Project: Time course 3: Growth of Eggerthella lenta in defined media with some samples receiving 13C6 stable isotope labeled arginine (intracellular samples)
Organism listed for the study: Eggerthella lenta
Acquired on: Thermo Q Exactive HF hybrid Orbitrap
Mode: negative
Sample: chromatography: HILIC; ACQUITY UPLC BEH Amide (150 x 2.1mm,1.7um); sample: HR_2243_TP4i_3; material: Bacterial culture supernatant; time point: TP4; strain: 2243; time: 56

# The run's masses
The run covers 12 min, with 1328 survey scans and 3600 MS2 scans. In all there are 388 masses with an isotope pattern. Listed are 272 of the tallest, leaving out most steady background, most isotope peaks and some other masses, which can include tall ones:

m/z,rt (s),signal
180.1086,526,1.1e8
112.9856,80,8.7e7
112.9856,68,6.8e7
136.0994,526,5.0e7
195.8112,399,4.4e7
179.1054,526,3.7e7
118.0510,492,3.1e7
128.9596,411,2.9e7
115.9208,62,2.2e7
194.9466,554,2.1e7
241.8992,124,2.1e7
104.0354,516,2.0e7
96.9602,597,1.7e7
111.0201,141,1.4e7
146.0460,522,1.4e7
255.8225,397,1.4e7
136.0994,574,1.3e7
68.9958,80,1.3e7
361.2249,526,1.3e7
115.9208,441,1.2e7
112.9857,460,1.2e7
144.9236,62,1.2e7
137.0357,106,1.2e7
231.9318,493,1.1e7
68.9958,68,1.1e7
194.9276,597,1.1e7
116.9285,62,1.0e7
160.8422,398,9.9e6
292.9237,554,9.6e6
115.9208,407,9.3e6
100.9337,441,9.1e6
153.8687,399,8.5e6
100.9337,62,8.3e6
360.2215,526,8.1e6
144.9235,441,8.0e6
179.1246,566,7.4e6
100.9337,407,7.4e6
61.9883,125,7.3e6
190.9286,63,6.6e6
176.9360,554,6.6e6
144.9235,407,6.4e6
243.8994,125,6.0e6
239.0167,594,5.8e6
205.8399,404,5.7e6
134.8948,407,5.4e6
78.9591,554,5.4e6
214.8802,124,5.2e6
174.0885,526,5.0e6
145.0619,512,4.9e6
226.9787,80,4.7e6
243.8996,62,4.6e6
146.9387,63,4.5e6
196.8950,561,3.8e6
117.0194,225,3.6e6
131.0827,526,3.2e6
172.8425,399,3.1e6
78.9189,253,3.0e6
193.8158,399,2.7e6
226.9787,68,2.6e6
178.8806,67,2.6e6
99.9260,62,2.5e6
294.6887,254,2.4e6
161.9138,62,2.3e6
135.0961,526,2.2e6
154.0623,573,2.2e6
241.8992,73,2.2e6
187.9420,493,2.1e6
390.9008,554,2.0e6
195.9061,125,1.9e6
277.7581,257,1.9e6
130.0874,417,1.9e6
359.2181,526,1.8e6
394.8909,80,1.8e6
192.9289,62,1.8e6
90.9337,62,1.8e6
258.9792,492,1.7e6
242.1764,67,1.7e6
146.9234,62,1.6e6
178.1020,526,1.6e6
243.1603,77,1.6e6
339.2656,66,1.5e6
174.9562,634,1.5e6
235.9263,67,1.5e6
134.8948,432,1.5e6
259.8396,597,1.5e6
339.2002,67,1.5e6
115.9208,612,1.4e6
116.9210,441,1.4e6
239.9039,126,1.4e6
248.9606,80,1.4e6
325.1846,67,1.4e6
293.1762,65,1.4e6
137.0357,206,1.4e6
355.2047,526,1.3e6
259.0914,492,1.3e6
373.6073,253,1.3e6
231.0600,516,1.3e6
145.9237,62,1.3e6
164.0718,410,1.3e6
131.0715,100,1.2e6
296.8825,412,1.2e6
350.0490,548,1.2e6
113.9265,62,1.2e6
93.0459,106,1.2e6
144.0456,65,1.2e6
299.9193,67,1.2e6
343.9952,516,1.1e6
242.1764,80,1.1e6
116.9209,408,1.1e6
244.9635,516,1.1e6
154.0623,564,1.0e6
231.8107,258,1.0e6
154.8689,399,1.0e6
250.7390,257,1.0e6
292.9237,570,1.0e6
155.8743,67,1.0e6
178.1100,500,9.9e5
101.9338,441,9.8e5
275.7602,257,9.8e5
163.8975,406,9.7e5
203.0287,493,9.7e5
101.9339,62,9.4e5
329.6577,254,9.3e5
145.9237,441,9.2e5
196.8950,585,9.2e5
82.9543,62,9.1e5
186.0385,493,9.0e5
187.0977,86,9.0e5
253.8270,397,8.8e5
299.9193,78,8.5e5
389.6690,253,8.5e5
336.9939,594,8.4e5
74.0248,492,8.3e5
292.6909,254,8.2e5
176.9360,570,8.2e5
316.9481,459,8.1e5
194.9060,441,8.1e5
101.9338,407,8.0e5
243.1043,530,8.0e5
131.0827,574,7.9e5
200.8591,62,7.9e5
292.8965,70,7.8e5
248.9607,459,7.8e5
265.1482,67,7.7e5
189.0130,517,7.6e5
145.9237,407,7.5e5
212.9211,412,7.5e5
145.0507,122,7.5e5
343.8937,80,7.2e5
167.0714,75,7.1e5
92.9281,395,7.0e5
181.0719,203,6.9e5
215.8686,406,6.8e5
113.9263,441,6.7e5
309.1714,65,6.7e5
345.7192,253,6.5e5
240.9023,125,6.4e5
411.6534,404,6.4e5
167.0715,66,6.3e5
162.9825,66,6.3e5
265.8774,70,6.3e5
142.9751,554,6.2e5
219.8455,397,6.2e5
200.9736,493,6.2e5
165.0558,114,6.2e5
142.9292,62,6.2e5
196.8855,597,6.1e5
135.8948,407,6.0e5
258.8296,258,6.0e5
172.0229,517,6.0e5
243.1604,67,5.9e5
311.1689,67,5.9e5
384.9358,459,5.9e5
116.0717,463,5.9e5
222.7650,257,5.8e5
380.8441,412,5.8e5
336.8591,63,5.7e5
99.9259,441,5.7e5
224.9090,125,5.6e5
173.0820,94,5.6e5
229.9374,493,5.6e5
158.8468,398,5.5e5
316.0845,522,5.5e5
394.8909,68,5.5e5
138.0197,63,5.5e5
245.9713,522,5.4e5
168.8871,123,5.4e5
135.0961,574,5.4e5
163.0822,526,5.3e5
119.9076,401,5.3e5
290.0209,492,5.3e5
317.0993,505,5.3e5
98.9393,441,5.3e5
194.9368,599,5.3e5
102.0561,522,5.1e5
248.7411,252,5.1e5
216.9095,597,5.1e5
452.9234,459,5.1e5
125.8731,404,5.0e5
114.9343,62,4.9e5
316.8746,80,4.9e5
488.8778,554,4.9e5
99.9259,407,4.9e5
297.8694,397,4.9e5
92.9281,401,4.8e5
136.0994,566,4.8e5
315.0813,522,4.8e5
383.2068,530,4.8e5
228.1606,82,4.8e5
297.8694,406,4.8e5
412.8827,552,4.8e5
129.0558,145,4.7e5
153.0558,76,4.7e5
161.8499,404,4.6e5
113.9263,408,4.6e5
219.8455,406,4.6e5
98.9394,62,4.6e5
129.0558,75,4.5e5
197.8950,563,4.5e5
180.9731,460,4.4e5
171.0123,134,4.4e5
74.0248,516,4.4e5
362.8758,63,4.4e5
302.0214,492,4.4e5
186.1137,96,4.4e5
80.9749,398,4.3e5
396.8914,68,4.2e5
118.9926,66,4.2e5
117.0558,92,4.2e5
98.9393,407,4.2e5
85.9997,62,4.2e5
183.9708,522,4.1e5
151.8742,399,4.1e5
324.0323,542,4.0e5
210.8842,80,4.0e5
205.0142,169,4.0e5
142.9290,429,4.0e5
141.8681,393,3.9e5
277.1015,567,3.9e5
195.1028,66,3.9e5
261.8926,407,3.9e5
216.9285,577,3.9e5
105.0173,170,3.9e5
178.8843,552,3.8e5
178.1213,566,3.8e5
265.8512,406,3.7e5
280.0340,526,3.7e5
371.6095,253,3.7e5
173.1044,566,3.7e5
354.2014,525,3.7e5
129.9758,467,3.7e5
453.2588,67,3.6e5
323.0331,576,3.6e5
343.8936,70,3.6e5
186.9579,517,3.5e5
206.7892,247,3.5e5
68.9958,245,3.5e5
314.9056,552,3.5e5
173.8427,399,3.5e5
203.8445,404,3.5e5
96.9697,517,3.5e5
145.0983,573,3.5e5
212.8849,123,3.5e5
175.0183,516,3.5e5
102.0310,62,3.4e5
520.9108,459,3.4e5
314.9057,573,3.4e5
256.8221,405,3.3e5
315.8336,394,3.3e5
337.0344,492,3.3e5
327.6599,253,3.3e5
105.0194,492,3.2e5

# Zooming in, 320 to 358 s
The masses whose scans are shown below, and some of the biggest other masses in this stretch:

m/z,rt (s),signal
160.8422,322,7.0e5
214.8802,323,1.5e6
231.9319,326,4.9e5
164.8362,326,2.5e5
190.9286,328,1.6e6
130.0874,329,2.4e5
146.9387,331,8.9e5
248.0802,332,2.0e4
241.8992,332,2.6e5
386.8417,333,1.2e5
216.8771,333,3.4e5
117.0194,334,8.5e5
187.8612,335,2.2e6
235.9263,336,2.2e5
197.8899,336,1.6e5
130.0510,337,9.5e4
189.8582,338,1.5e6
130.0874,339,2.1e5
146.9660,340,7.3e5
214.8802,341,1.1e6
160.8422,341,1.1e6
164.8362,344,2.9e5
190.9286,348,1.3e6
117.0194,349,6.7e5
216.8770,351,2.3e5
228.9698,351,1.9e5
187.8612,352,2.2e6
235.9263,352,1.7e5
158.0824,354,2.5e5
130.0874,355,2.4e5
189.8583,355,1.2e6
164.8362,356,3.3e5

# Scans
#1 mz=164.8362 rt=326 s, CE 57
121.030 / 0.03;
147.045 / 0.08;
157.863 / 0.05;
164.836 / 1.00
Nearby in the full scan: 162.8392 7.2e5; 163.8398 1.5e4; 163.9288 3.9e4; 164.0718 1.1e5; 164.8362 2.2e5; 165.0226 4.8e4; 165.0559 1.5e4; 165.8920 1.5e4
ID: Likely inorganic or metal-containing ion. This scan alone may not settle the call. (p = 0.78)

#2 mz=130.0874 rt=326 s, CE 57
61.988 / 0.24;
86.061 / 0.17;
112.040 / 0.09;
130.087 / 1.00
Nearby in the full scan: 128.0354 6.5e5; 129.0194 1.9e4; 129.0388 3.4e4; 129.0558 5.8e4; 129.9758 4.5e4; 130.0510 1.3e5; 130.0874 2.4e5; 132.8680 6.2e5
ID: The ion is C6H12NO2-.

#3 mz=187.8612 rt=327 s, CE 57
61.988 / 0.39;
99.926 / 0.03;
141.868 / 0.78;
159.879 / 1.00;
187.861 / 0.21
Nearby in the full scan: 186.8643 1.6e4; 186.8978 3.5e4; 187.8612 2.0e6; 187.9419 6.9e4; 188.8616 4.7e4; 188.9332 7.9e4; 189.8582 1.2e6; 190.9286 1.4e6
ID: Likely inorganic or metal-containing ion. (p = 0.80)

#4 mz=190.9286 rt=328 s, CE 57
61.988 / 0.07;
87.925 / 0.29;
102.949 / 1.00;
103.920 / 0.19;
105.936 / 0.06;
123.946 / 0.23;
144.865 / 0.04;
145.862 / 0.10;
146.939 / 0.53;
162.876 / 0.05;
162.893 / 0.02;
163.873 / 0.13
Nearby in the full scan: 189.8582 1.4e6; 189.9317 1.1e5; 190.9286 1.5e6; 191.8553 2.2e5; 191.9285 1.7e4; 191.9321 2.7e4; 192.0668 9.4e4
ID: Likely inorganic or metal-containing ion. (p = 0.80)

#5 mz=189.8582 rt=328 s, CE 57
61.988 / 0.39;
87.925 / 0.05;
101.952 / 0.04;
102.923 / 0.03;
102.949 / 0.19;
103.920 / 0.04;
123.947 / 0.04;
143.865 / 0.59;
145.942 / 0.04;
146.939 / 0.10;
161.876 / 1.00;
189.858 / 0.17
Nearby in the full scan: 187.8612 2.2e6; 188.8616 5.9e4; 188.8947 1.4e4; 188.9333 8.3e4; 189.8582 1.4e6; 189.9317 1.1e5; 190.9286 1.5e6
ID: Likely inorganic or metal-containing ion. (p = 0.80)

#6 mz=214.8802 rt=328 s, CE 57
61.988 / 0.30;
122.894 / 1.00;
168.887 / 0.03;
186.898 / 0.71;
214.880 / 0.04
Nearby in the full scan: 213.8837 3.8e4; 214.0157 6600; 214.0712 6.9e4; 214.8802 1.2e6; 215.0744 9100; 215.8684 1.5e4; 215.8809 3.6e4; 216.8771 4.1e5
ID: Likely inorganic or metal-containing ion. (p = 0.80)

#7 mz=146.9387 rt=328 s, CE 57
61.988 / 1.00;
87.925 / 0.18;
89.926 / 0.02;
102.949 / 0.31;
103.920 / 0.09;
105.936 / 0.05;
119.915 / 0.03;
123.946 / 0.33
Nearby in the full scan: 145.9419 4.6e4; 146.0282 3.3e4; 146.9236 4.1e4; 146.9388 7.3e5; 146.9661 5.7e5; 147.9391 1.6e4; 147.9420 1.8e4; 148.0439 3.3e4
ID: Likely inorganic or metal-containing ion. (p = 0.80)

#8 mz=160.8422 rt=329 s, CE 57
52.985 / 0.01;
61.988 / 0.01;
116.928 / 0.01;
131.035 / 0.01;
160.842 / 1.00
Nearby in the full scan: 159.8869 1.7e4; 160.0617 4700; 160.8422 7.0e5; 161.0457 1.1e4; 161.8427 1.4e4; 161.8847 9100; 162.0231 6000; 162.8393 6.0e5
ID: Likely inorganic or metal-containing ion. This scan alone may not settle the call. (p = 0.78)

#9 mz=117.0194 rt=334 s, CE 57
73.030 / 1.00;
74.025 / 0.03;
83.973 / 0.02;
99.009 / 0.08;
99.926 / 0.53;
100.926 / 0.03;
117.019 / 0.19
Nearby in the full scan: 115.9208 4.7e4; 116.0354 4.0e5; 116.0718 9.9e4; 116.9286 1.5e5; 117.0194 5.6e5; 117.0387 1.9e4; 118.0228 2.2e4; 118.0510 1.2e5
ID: Likely Succinic acid, O=C(O)CCC(=O)O (C4H6O4, [M-H]-). (p = 0.75).
Peak assignments: 73.030: C3H5O2- (CO2 lost); 99.009: C4H3O3- (H2O lost); 117.019: C4H5O4- (precursor)
Chance of each structure for C4H6O4 [M-H]-: Succinic acid, O=C(O)CCC(=O)O: 75%; something else: 25%

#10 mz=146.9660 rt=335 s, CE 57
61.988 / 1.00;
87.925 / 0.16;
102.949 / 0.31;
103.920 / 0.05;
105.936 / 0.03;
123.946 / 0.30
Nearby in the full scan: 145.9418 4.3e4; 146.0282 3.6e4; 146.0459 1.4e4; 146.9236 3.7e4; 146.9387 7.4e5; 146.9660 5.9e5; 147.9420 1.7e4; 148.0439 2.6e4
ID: Likely inorganic or metal-containing ion. (p = 0.80) The spectrum may be mixed.

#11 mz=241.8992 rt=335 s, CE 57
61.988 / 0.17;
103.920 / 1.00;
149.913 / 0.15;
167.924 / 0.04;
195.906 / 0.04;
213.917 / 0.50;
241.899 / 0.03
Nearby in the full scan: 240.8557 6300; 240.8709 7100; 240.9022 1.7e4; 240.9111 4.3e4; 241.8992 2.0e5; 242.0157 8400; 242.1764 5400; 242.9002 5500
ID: Likely inorganic or metal-containing ion. (p = 0.80)

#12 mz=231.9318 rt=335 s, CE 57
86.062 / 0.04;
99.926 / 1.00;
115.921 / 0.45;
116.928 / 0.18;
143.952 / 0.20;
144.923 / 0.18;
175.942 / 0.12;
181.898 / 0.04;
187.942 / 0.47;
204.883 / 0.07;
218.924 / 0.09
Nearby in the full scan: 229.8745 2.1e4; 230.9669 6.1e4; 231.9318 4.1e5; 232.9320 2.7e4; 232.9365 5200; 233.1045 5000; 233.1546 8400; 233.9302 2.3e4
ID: Likely inorganic or metal-containing ion. (p = 0.80)

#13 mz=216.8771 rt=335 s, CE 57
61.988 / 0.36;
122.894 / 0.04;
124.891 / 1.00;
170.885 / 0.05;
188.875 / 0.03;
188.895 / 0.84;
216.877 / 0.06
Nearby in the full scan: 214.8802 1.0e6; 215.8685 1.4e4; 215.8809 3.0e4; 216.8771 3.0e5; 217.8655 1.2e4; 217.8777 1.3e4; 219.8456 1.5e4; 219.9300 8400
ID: Likely inorganic or metal-containing ion. (p = 0.80)

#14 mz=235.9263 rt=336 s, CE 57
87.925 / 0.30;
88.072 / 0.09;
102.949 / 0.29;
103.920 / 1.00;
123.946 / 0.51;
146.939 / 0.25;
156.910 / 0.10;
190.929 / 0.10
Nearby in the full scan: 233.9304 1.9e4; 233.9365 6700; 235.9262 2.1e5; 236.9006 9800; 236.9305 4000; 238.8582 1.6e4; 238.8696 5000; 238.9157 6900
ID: Likely inorganic or metal-containing ion. (p = 0.80)

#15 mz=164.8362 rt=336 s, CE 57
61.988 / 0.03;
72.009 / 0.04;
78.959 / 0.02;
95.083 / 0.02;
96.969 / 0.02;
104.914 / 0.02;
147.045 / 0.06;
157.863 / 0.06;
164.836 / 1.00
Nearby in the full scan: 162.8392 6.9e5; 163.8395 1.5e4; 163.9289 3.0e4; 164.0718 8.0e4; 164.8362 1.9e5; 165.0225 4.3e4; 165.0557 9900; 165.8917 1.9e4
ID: Likely inorganic or metal-containing ion. (p = 0.80)

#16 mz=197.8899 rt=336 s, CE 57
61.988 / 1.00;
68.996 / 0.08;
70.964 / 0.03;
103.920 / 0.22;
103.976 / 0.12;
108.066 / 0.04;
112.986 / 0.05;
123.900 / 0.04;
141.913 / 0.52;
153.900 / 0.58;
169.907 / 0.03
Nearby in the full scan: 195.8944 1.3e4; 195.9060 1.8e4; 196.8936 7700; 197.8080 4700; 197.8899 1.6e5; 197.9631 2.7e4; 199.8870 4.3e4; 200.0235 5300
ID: Likely inorganic or metal-containing ion. (p = 0.80)

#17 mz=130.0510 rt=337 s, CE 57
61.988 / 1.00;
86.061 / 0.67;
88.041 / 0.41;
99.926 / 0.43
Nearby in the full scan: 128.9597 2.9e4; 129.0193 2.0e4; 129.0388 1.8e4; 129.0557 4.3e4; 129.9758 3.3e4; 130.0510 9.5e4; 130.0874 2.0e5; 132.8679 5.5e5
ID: The ion is C5H8NO3-. (p = 1.00).
Peak assignments: 86.061: C4H8NO- (CO2 lost); 88.041: C3H6NO2- (C2H2O lost)

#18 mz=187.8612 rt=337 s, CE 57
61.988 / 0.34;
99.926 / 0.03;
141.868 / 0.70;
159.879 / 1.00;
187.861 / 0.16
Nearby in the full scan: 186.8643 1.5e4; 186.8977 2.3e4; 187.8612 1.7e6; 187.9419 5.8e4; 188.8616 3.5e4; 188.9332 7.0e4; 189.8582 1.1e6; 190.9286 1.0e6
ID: Likely inorganic or metal-containing ion. (p = 0.80)

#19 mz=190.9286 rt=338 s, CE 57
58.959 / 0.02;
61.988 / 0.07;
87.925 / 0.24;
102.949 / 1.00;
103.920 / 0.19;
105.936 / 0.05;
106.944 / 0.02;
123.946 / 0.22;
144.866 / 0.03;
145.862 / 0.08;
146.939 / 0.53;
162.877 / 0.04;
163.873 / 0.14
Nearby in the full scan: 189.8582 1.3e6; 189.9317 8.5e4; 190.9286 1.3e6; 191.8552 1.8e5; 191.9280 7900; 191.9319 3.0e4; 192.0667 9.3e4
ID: Likely inorganic or metal-containing ion. (p = 0.80)

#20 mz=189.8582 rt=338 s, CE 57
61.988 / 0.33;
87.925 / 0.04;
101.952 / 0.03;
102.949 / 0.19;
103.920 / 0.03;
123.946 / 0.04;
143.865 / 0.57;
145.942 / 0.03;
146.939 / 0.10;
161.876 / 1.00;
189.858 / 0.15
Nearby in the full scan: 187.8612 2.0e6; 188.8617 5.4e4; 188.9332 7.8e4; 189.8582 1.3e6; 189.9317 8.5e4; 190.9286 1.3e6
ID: Likely inorganic or metal-containing ion. (p = 0.80)

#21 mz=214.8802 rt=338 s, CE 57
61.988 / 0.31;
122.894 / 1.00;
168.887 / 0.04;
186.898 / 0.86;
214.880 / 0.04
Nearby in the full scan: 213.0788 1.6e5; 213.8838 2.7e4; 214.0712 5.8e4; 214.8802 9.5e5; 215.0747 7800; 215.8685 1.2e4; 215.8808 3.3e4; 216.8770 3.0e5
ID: Likely inorganic or metal-containing ion. (p = 0.80)

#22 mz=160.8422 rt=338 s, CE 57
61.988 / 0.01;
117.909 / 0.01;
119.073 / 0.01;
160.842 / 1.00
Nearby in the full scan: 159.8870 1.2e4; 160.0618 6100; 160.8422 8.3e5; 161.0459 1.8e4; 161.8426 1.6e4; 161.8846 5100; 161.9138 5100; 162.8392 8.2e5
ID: Likely inorganic or metal-containing ion. This scan alone may not settle the call. (p = 0.78)

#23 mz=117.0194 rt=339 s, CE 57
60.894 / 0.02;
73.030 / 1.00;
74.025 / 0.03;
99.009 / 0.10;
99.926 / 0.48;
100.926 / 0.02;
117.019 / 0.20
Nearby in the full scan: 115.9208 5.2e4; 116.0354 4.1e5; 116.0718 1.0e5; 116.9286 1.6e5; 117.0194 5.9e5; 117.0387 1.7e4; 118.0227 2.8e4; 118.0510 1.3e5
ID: Likely Succinic acid, O=C(O)CCC(=O)O (C4H6O4, [M-H]-). (p = 0.75).
Peak assignments: 73.030: C3H5O2- (CO2 lost); 99.009: C4H3O3- (H2O lost); 117.019: C4H5O4- (precursor)
Chance of each structure for C4H6O4 [M-H]-: Succinic acid, O=C(O)CCC(=O)O: 75%; something else: 25%

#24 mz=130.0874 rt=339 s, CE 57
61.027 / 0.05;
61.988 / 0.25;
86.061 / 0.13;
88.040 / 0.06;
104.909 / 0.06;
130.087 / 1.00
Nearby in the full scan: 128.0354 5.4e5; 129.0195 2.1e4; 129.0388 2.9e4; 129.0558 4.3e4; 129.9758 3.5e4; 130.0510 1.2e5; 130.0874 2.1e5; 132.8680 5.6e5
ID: The ion is C6H12NO2-.

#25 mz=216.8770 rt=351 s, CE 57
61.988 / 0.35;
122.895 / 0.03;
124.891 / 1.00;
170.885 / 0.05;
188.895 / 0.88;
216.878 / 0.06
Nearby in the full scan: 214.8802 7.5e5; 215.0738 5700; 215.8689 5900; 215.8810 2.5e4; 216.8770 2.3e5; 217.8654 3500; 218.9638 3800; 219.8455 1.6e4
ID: Likely inorganic or metal-containing ion. (p = 0.80)

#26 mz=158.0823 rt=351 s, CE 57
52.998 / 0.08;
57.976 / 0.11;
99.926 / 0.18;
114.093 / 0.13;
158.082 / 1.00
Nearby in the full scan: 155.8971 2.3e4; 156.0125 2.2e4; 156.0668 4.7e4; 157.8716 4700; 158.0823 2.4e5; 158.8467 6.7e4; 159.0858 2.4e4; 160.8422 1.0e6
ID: The ion is C7H12NO3-. This scan alone may not settle the call.

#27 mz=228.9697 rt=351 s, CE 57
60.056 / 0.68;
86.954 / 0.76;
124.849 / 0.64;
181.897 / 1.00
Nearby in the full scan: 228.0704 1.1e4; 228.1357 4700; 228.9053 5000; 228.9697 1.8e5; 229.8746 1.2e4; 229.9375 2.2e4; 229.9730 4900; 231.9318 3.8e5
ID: Likely inorganic or metal-containing ion. (p = 0.65)

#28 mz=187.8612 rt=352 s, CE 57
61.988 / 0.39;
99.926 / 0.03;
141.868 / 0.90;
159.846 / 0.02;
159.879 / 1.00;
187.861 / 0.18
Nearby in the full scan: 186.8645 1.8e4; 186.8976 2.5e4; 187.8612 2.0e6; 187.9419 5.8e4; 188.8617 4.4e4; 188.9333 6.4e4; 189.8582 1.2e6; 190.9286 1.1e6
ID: Likely inorganic or metal-containing ion. (p = 0.80)

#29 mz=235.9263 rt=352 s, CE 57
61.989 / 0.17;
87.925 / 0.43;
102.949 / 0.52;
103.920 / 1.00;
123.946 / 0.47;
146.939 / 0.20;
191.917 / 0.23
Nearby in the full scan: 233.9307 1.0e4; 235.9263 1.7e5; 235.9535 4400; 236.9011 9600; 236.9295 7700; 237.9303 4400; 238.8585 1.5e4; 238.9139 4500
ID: Likely inorganic or metal-containing ion. (p = 0.80)

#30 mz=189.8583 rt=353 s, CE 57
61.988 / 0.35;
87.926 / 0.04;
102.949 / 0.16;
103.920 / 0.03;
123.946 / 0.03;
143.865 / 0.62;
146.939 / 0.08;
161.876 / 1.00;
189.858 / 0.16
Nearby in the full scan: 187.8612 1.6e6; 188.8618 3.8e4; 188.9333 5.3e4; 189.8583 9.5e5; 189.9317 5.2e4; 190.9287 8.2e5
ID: Likely inorganic or metal-containing ion. (p = 0.80)

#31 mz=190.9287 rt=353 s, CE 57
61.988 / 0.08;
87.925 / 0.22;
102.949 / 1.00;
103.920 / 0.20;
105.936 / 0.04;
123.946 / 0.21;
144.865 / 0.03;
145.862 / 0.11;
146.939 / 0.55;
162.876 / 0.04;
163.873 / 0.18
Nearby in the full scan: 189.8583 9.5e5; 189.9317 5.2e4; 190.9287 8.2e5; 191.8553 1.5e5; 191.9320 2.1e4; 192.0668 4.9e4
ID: Likely inorganic or metal-containing ion. (p = 0.80)

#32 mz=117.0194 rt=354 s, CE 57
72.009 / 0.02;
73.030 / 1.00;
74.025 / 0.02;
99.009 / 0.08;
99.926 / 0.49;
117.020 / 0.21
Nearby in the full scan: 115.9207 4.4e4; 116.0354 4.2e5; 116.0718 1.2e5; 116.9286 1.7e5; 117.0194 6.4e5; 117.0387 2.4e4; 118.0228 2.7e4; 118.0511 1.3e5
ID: Likely Succinic acid, O=C(O)CCC(=O)O (C4H6O4, [M-H]-). (p = 0.75).
Peak assignments: 73.030: C3H5O2- (CO2 lost); 99.009: C4H3O3- (H2O lost); 117.020: C4H5O4- (precursor)
Chance of each structure for C4H6O4 [M-H]-: Succinic acid, O=C(O)CCC(=O)O: 75%; something else: 25%

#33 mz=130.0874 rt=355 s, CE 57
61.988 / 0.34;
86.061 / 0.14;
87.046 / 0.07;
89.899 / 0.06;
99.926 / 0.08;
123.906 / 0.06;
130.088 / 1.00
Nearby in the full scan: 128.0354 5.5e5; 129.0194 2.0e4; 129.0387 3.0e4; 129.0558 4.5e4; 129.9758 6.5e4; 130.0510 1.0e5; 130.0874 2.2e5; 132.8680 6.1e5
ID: The ion is C6H12NO2-.

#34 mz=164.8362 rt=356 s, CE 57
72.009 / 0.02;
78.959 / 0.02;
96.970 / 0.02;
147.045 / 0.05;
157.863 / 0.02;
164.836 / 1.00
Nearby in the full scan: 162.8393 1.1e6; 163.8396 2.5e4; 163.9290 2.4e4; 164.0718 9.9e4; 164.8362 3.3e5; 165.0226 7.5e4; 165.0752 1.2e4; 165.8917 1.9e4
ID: Likely inorganic or metal-containing ion. (p = 0.80)

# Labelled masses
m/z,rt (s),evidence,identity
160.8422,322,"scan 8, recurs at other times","probably an inorganic or metal-containing ion (perhaps background, or a peak's tail)"
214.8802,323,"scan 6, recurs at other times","probably an inorganic or metal-containing ion (perhaps background, or a peak's tail)"
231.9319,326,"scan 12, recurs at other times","probably an inorganic or metal-containing ion (perhaps background, or a peak's tail)"
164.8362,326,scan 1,probably an inorganic or metal-containing ion
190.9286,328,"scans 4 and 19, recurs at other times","probably an inorganic or metal-containing ion (perhaps background, or a peak's tail)"
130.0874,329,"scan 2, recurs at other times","probably C6H12NO2- (perhaps background, or a peak's tail)"
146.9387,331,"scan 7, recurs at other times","probably an inorganic or metal-containing ion (perhaps background, or a peak's tail)"
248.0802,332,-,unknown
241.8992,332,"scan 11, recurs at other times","probably an inorganic or metal-containing ion (perhaps background, or a peak's tail)"
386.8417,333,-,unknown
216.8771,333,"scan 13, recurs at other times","probably an inorganic or metal-containing ion (perhaps background, or a peak's tail)"
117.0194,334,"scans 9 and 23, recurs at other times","likely Succinic acid, C4H6O4 [M-H]- (perhaps background, or a peak's tail)"
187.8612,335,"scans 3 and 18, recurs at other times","probably an inorganic or metal-containing ion (perhaps background, or a peak's tail)"
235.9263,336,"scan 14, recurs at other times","probably an inorganic or metal-containing ion (perhaps background, or a peak's tail)"
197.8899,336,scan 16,probably an inorganic or metal-containing ion
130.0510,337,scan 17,C5H8NO3-
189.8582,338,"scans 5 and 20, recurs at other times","probably an inorganic or metal-containing ion (perhaps background, or a peak's tail)"
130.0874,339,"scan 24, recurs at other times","probably C6H12NO2- (perhaps background, or a peak's tail)"
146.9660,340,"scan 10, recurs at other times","probably an inorganic or metal-containing ion (perhaps background, or a peak's tail)"
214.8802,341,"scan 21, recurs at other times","probably an inorganic or metal-containing ion (perhaps background, or a peak's tail)"
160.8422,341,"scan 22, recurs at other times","probably an inorganic or metal-containing ion (perhaps background, or a peak's tail)"
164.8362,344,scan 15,probably an inorganic or metal-containing ion
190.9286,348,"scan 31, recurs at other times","probably an inorganic or metal-containing ion (perhaps background, or a peak's tail)"
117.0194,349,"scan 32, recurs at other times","likely Succinic acid, C4H6O4 [M-H]- (perhaps background, or a peak's tail)"
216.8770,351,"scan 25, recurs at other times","probably an inorganic or metal-containing ion (perhaps background, or a peak's tail)"
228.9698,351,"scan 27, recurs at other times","probably an inorganic or metal-containing ion (perhaps background, or a peak's tail)"
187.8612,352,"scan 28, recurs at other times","probably an inorganic or metal-containing ion (perhaps background, or a peak's tail)"
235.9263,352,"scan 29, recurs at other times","probably an inorganic or metal-containing ion (perhaps background, or a peak's tail)"
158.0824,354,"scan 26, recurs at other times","probably C7H12NO3- (perhaps background, or a peak's tail)"
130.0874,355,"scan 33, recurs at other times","probably C6H12NO2- (perhaps background, or a peak's tail)"
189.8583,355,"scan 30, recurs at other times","probably an inorganic or metal-containing ion (perhaps background, or a peak's tail)"
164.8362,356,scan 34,probably an inorganic or metal-containing ion